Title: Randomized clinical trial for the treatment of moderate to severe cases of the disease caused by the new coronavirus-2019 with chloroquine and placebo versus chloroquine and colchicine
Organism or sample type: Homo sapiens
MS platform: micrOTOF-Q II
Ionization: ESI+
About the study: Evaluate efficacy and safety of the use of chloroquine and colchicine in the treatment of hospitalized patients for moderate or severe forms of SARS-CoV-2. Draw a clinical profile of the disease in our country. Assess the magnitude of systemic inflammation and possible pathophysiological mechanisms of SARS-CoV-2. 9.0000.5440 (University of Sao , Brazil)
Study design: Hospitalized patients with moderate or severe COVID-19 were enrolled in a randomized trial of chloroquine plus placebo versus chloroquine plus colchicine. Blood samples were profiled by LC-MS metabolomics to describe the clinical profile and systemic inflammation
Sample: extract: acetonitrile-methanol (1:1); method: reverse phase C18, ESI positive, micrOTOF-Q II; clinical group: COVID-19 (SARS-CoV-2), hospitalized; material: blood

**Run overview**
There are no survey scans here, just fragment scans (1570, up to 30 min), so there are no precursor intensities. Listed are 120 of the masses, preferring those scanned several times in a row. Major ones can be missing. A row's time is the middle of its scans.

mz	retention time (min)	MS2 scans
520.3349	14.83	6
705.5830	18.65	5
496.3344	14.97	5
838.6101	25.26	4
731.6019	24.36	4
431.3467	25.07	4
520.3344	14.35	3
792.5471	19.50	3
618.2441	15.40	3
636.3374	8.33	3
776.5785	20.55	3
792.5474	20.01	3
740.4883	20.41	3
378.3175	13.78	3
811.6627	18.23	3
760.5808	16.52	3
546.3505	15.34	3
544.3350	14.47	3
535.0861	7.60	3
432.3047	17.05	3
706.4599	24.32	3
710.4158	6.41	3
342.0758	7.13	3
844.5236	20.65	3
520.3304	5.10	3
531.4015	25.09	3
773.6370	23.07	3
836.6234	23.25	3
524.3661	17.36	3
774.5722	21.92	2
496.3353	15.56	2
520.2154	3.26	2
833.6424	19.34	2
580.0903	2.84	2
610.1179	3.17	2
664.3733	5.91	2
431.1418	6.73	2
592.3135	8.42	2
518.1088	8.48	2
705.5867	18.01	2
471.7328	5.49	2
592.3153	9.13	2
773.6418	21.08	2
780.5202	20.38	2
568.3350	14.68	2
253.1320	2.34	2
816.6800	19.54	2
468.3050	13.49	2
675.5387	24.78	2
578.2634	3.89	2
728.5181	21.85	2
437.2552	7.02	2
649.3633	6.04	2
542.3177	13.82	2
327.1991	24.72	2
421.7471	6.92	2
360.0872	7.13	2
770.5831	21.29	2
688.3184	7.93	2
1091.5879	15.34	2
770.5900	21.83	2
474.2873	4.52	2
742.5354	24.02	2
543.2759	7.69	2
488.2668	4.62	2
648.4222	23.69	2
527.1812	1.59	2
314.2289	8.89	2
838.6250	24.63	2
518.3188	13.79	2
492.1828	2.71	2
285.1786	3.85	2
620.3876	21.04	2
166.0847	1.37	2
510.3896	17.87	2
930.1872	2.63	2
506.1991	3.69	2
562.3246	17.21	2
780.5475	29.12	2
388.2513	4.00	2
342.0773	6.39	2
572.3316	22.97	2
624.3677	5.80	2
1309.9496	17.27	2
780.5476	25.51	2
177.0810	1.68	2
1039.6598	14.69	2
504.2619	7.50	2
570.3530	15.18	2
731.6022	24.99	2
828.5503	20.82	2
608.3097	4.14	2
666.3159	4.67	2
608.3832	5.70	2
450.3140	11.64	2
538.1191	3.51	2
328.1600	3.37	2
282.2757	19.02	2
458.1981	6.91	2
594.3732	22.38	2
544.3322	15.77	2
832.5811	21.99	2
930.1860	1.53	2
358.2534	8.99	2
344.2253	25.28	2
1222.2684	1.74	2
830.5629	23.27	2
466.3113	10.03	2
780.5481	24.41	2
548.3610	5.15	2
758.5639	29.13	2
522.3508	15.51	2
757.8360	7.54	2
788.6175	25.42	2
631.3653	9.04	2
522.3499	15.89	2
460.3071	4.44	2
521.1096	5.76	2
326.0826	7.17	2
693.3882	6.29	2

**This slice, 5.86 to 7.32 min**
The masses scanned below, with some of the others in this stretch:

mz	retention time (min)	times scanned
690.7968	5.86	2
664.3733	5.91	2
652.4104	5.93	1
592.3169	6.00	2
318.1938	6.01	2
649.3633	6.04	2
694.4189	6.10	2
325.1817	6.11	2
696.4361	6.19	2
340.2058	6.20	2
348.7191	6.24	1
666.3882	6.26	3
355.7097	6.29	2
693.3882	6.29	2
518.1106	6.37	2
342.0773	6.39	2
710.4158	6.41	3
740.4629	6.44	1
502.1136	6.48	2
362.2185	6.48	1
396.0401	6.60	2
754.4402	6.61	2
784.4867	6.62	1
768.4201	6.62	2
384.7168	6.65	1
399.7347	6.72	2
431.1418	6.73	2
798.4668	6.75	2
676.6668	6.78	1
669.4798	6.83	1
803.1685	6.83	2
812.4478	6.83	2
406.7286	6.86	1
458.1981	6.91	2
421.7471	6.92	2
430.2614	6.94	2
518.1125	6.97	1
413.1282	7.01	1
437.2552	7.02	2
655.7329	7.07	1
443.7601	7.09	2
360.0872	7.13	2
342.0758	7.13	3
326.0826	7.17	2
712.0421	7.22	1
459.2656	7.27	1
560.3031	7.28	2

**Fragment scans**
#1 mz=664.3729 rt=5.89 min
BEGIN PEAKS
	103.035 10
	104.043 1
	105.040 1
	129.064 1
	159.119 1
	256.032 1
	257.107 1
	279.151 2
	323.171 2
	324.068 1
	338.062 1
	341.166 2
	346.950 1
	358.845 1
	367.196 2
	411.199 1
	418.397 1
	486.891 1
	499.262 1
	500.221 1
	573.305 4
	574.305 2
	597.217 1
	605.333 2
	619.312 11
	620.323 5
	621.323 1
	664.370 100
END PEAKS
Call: Precursor loses C2H7N to 619.312, C3H9NO2 to 573.305. No formula scored well. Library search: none.

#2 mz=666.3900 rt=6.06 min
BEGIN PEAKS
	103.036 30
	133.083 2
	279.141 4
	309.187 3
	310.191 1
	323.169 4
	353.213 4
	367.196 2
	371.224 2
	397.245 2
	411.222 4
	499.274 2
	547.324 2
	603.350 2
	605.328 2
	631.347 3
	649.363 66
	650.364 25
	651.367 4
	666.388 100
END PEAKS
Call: Ion formula probably C28H60NO16+.
Annotated peaks: 279.141 C12H23O7+; 309.187 C14H29O7+; 323.169 C14H27O8+; 631.347 C28H55O15+ loss of H2O + NH3; 649.363 C28H57O16+ loss of NH3; 666.388 C28H60NO16+ (precursor)

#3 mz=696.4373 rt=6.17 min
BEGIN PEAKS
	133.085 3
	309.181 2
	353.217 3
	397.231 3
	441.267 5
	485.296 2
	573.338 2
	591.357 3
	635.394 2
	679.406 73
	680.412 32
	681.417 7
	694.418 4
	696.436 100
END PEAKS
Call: [M+NH4]+ of C30H62O16; best candidate, uncertain: HO-PEG15-OH, OCCOCCOCCOCCOCCOCCOCCOCCOCCOCCOCCOCCOCCOCCOCCO.
Ranked candidates for C30H62O16 [M+NH4]+: HO-PEG15-OH, OCCOCCOCCOCCOCCOCCOCCOCCOCCOCCOCCOCCOCCOCCOCCO: 0.55; something else: 0.45
Annotated peaks: 133.085 C6H13O3+; 679.406 C30H63O16+ loss of NH3; 696.436 C30H66NO16+ (precursor)

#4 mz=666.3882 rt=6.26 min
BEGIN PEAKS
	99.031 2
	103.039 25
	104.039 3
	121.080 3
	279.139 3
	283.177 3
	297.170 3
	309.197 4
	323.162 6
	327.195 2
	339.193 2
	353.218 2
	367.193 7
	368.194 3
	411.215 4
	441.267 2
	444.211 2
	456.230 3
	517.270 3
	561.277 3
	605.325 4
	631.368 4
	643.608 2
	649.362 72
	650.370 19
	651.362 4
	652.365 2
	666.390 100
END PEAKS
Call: Ion formula probably C28H60NO16+.
Annotated peaks: 103.039 C4H7O3+; 279.139 C19H19O2+; 297.170 C16H25O5+; 323.162 C21H23O3+; 649.362 C28H57O16+ loss of NH3; 666.390 C28H60NO16+ (precursor)

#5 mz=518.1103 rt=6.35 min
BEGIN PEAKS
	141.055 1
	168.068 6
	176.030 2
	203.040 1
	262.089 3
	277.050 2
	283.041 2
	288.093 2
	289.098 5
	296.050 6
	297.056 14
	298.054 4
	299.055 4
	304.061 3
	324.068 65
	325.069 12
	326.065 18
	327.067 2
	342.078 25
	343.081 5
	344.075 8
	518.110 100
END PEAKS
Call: Tentatively 1-hydroxymidazolam beta-glucuronide, O=C(O)C1OC(OCc2ncc3n2-c2ccc(Cl)cc2C(c2ccccc2F)=NC3)C(O)C(O)C1O or a related isomer (C24H21ClFN3O7, [M+H]+). Likely class: Benzodiazepines.
Annotated peaks: 168.068 C5H12ClFN3+; 298.054 C16H10ClFN3+; 518.110 C24H22ClFN3O7+ (precursor)

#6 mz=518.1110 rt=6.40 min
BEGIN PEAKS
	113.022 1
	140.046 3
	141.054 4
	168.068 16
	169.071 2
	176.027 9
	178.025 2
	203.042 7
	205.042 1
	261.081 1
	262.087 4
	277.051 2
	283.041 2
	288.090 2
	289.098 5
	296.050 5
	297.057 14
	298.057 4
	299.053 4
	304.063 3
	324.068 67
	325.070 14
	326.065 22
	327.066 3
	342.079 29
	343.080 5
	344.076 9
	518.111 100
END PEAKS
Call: Tentatively 1-hydroxymidazolam beta-glucuronide, O=C(O)C1OC(OCc2ncc3n2-c2ccc(Cl)cc2C(c2ccccc2F)=NC3)C(O)C(O)C1O or a related isomer (C24H21ClFN3O7, [M+H]+). Likely class: Benzodiazepines.
Annotated peaks: 203.042 C4H12ClN2O5+; 342.079 C18H14ClFN3O+; 518.111 C24H22ClFN3O7+ (precursor)

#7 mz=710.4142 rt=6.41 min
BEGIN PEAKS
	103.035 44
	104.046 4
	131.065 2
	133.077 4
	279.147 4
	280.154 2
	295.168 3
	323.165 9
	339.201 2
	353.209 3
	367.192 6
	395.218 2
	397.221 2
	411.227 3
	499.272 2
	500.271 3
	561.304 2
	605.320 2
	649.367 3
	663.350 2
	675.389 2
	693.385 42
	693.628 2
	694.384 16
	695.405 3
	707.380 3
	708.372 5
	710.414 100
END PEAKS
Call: Precursor loses NH3 to 693.385. Formula candidates: C44H54F2N3O3+, score 0.27. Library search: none.

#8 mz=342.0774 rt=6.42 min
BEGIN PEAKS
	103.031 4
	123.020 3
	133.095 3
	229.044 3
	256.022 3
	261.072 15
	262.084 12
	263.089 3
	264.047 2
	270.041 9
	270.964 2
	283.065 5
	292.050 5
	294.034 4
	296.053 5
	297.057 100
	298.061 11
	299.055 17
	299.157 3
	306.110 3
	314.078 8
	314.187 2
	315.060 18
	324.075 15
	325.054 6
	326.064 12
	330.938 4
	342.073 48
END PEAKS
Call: Precursor loses CH3NO to 297.057. Formula candidates: C14H16NO9+, score 0.19. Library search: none.

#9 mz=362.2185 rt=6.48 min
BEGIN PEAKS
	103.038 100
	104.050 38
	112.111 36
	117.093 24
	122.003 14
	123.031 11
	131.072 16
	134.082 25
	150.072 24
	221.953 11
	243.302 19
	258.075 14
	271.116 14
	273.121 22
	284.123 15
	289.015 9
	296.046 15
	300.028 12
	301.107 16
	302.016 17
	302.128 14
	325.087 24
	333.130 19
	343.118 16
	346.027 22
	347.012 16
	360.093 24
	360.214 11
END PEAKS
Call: Fragments with one fitting formula: 112.111 C7H14N+, 103.038 C4H7O3+. No formula scored well. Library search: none.

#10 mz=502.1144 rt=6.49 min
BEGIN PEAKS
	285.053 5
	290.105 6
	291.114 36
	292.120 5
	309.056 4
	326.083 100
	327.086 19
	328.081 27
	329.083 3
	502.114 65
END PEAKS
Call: [M+H]+ of C24H21ClFN3O6; best candidate, uncertain: Cc1n2c(c[n+]1C1OC(C(=O)[O-])C(O)C(O)C1O)CN=C(c1ccccc1F)c1cc(Cl)ccc1-2. Likely class: Benzodiazepines.
Ranked candidates for C24H21ClFN3O6 [M+H]+: Cc1n2c(c[n+]1C1OC(C(=O)[O-])C(O)C(O)C1O)CN=C(c1ccccc1F)c1cc(Cl)ccc1-2: 0.68; something else: 0.32
Annotated peaks: 326.083 C18H14ClFN3+; 502.114 C24H22ClFN3O6+ (precursor)

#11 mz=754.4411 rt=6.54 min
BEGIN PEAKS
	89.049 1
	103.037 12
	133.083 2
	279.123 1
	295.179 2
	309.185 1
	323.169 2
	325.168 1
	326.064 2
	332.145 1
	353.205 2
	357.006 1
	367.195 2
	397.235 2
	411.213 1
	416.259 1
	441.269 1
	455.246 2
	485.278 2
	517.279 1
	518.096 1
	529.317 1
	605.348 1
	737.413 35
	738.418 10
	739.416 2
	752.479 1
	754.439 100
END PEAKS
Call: Precursor loses NH3 to 737.413. Formula candidates: C45H60N3O7+, score 0.16. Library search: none.

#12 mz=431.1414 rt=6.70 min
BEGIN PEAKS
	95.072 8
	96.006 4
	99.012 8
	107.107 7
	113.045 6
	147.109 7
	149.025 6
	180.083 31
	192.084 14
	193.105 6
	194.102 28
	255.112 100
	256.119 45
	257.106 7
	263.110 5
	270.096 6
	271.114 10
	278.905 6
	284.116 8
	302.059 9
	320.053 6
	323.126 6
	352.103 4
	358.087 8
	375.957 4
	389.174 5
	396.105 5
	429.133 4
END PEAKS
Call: Precursor loses C6H8O6 to 255.112. No formula scored well. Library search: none.

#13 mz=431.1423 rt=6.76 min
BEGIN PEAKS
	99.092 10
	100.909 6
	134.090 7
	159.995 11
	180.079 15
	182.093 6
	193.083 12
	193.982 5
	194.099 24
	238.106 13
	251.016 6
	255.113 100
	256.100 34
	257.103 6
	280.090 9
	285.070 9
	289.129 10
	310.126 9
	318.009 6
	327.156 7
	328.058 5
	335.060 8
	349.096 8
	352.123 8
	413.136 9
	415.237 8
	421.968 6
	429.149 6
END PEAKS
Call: Precursor loses C6H8O6 to 255.113. Fragments with one fitting formula: 99.092 C5H11N2+. No formula scored well. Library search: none.

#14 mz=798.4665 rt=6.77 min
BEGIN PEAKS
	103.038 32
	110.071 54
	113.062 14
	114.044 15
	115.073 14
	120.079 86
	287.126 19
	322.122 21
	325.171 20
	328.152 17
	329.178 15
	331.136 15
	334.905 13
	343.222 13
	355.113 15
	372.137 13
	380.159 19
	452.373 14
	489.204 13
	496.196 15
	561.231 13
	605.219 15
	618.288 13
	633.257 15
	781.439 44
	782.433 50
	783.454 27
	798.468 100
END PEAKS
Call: Precursor loses NH3 to 781.439. Fragments with one fitting formula: 103.038 C4H7O3+. No formula scored well. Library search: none.

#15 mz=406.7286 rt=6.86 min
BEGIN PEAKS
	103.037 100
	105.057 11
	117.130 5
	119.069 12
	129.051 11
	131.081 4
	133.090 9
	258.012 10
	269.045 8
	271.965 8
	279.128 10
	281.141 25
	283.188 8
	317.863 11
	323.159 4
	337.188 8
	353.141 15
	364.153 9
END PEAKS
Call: Fragments with one fitting formula: 119.069 C5H11O3+, 103.037 C4H7O3+. No formula scored well. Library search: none.

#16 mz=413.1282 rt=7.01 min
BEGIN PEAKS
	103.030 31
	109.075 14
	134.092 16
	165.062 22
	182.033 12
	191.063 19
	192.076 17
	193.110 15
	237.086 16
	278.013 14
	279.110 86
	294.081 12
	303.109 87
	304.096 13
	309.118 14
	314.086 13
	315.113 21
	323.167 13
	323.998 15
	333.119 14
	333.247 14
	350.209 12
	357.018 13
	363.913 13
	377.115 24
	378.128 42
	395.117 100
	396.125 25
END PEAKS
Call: Precursor loses H2O to 395.117. Formula candidates: C20H21N4O4S+, score 0.08. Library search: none.

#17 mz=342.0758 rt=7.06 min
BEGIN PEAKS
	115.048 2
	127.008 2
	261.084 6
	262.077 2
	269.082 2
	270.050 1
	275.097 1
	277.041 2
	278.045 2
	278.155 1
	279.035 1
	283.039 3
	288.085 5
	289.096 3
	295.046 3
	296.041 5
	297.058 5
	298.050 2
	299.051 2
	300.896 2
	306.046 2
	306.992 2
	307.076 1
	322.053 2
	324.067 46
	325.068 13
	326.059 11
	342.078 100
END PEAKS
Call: [M+H]+ of C18H13ClFN3O; best candidate, uncertain: alpha-Hydroxymidazolam, OCc1ncc2n1-c1ccc(Cl)cc1C(c1ccccc1F)=NC2.
Ranked candidates for C18H13ClFN3O [M+H]+: alpha-Hydroxymidazolam, OCc1ncc2n1-c1ccc(Cl)cc1C(c1ccccc1F)=NC2: 0.63; something else: 0.37
Annotated peaks: 261.084 C17H10FN2+ loss of CH4ClNO; 269.082 C16H14ClN2+ loss of C2FNO; 297.058 C17H11ClFN2+ loss of CH3NO; 324.067 C18H12ClFN3+ loss of H2O; 342.078 C18H14ClFN3O+ (precursor)

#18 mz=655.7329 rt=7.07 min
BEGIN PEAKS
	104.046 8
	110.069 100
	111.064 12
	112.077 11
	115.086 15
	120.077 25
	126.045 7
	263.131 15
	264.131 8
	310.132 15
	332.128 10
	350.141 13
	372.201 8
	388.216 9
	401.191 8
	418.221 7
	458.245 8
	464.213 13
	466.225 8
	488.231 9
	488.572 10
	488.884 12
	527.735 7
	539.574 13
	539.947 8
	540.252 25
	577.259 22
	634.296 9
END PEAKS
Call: Fragments with one fitting formula: 115.086 C5H11N2O+, 112.077 C6H10NO+. No formula scored well. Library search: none.

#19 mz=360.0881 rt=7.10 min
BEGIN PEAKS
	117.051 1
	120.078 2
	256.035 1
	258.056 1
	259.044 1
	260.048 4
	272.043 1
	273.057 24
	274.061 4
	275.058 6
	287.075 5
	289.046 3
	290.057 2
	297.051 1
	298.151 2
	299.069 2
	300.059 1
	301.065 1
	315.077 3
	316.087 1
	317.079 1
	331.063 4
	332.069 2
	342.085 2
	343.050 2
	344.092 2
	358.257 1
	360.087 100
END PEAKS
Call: Ion formula probably C18H16ClFN3O2+. This ion alone may not settle the call.
Annotated peaks: 120.078 C3H10N3O2+; 259.044 C14H9ClFN2+; 260.048 C14H11ClNO2+; 273.057 C15H11ClFN2+ loss of C3H5NO2; 275.058 C14H12ClN2O2+ loss of C4H4FN; 287.075 C16H13ClFN2+ loss of C2H3NO2; 331.063 C17H13ClFN2O2+ loss of CH3N; 360.087 C18H16ClFN3O2+ (precursor)

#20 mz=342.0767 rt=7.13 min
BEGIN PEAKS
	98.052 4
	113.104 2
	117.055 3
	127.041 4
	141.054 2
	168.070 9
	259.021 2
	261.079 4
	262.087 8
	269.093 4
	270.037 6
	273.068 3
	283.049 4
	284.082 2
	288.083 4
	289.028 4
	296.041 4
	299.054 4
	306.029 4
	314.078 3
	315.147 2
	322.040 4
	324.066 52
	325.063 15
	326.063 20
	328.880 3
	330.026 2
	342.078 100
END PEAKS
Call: [M+H]+ of C18H13ClFN3O; best candidate, uncertain: alpha-Hydroxymidazolam, OCc1ncc2n1-c1ccc(Cl)cc1C(c1ccccc1F)=NC2. Likely class: Benzodiazepines.
Ranked candidates for C18H13ClFN3O [M+H]+: alpha-Hydroxymidazolam, OCc1ncc2n1-c1ccc(Cl)cc1C(c1ccccc1F)=NC2: 0.63; 4-hydroxymidazolam, Cc1ncc2n1-c1ccc(Cl)cc1C(c1ccccc1F)=NC2O: 0.09; something else: 0.28
Annotated peaks: 324.066 C18H12ClFN3+ loss of H2O; 342.078 C18H14ClFN3O+ (precursor)

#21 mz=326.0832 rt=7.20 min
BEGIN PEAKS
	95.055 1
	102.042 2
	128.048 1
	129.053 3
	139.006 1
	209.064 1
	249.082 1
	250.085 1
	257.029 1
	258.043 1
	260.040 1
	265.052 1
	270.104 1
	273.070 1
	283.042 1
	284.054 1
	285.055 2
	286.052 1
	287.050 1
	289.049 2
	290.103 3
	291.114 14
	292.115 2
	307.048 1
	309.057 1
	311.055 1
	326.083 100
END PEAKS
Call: [M+H]+ of C18H13ClFN3; best candidate, uncertain: Midazolam, Cc1ncc2n1-c1ccc(Cl)cc1C(c1ccccc1F)=NC2. Likely class: Benzodiazepines.
Ranked candidates for C18H13ClFN3 [M+H]+: Midazolam, Cc1ncc2n1-c1ccc(Cl)cc1C(c1ccccc1F)=NC2: 0.61; Cc1cc2n(n1)-c1ccc(Cl)cc1C(c1ccccc1F)=NC2 (in silico): 0.04; something else: 0.35
Annotated peaks: 128.048 C9H6N+; 139.006 C6H4ClN2+; 249.082 C16H10FN2+ loss of C2H4ClN; 257.029 C14H7ClFN2+ loss of C4H7N; 260.040 C13H8ClFN3+ loss of C5H6; 265.052 C16H10ClN2+ loss of C2H4FN; 283.042 C16H9ClFN2+ loss of C2H5N; 285.055 C16H11ClFN2+ loss of C2H3N; 309.057 C18H11ClFN2+ loss of NH3; 326.083 C18H14ClFN3+ (precursor)

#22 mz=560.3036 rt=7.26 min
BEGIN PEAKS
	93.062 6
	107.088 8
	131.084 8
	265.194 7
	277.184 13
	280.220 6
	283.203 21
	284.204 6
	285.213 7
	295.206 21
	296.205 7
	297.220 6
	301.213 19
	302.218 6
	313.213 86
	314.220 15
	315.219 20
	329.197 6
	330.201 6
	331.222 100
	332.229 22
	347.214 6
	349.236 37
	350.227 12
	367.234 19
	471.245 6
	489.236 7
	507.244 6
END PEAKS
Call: Ion formula probably C27H46NO11+.
Annotated peaks: 131.084 C10H11+; 265.194 C20H25+; 283.203 C20H27O+; 295.206 C21H27O+; 296.205 C13H30NO6+; 297.220 C21H29O+; 301.213 C20H29O2+; 329.197 C17H29O6+; 331.222 C21H31O3+; 349.236 C21H33O4+

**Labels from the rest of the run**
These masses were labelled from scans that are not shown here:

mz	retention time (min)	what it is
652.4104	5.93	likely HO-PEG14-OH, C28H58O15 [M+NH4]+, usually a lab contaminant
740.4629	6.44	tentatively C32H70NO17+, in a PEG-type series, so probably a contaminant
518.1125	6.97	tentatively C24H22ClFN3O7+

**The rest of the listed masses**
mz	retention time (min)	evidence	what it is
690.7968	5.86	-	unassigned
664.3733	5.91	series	probably a PEG-type polymer or detergent, one of a series with steps of C2H4O
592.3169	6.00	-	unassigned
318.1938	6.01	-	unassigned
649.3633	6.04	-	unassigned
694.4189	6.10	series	probably a PEG-type polymer or detergent, one of a series with steps of C2H4O
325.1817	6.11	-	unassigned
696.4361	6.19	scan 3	tentatively HO-PEG15-OH, C30H62O16 [M+NH4]+, usually a lab contaminant
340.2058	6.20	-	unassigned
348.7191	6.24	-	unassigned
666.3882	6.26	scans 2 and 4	tentatively C28H60NO16+
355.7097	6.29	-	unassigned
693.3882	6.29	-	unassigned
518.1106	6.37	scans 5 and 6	tentatively 1-hydroxymidazolam beta-glucuronide or an isomer, C24H21ClFN3O7 [M+H]+
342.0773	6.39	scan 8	unassigned
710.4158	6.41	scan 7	unassigned
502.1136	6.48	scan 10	tentatively Cc1n2c(c[n+]1C1OC(C(=O)[O-])C(O)C(O)C1O)CN=C(c1ccccc1F)c1cc(Cl)ccc1-2, C24H21ClFN3O6 [M+H]+
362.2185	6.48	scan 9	unassigned
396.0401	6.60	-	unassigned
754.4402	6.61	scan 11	unassigned
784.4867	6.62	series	probably a PEG-type polymer or detergent, one of a series with steps of C2H4O
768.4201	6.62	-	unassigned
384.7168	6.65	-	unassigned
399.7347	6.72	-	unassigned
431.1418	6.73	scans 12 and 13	unassigned
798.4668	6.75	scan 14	unassigned
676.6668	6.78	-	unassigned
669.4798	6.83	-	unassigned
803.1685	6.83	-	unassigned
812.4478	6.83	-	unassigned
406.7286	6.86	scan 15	unassigned
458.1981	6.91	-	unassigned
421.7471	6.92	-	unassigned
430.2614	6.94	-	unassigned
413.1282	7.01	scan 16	unassigned
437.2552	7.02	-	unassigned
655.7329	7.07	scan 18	unassigned
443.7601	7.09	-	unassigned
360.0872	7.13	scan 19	tentatively C18H16ClFN3O2+
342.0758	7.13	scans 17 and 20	tentatively alpha-Hydroxymidazolam, C18H13ClFN3O [M+H]+
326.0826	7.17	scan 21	tentatively Midazolam, C18H13ClFN3 [M+H]+
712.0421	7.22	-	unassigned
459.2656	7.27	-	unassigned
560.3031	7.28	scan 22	tentatively C27H46NO11+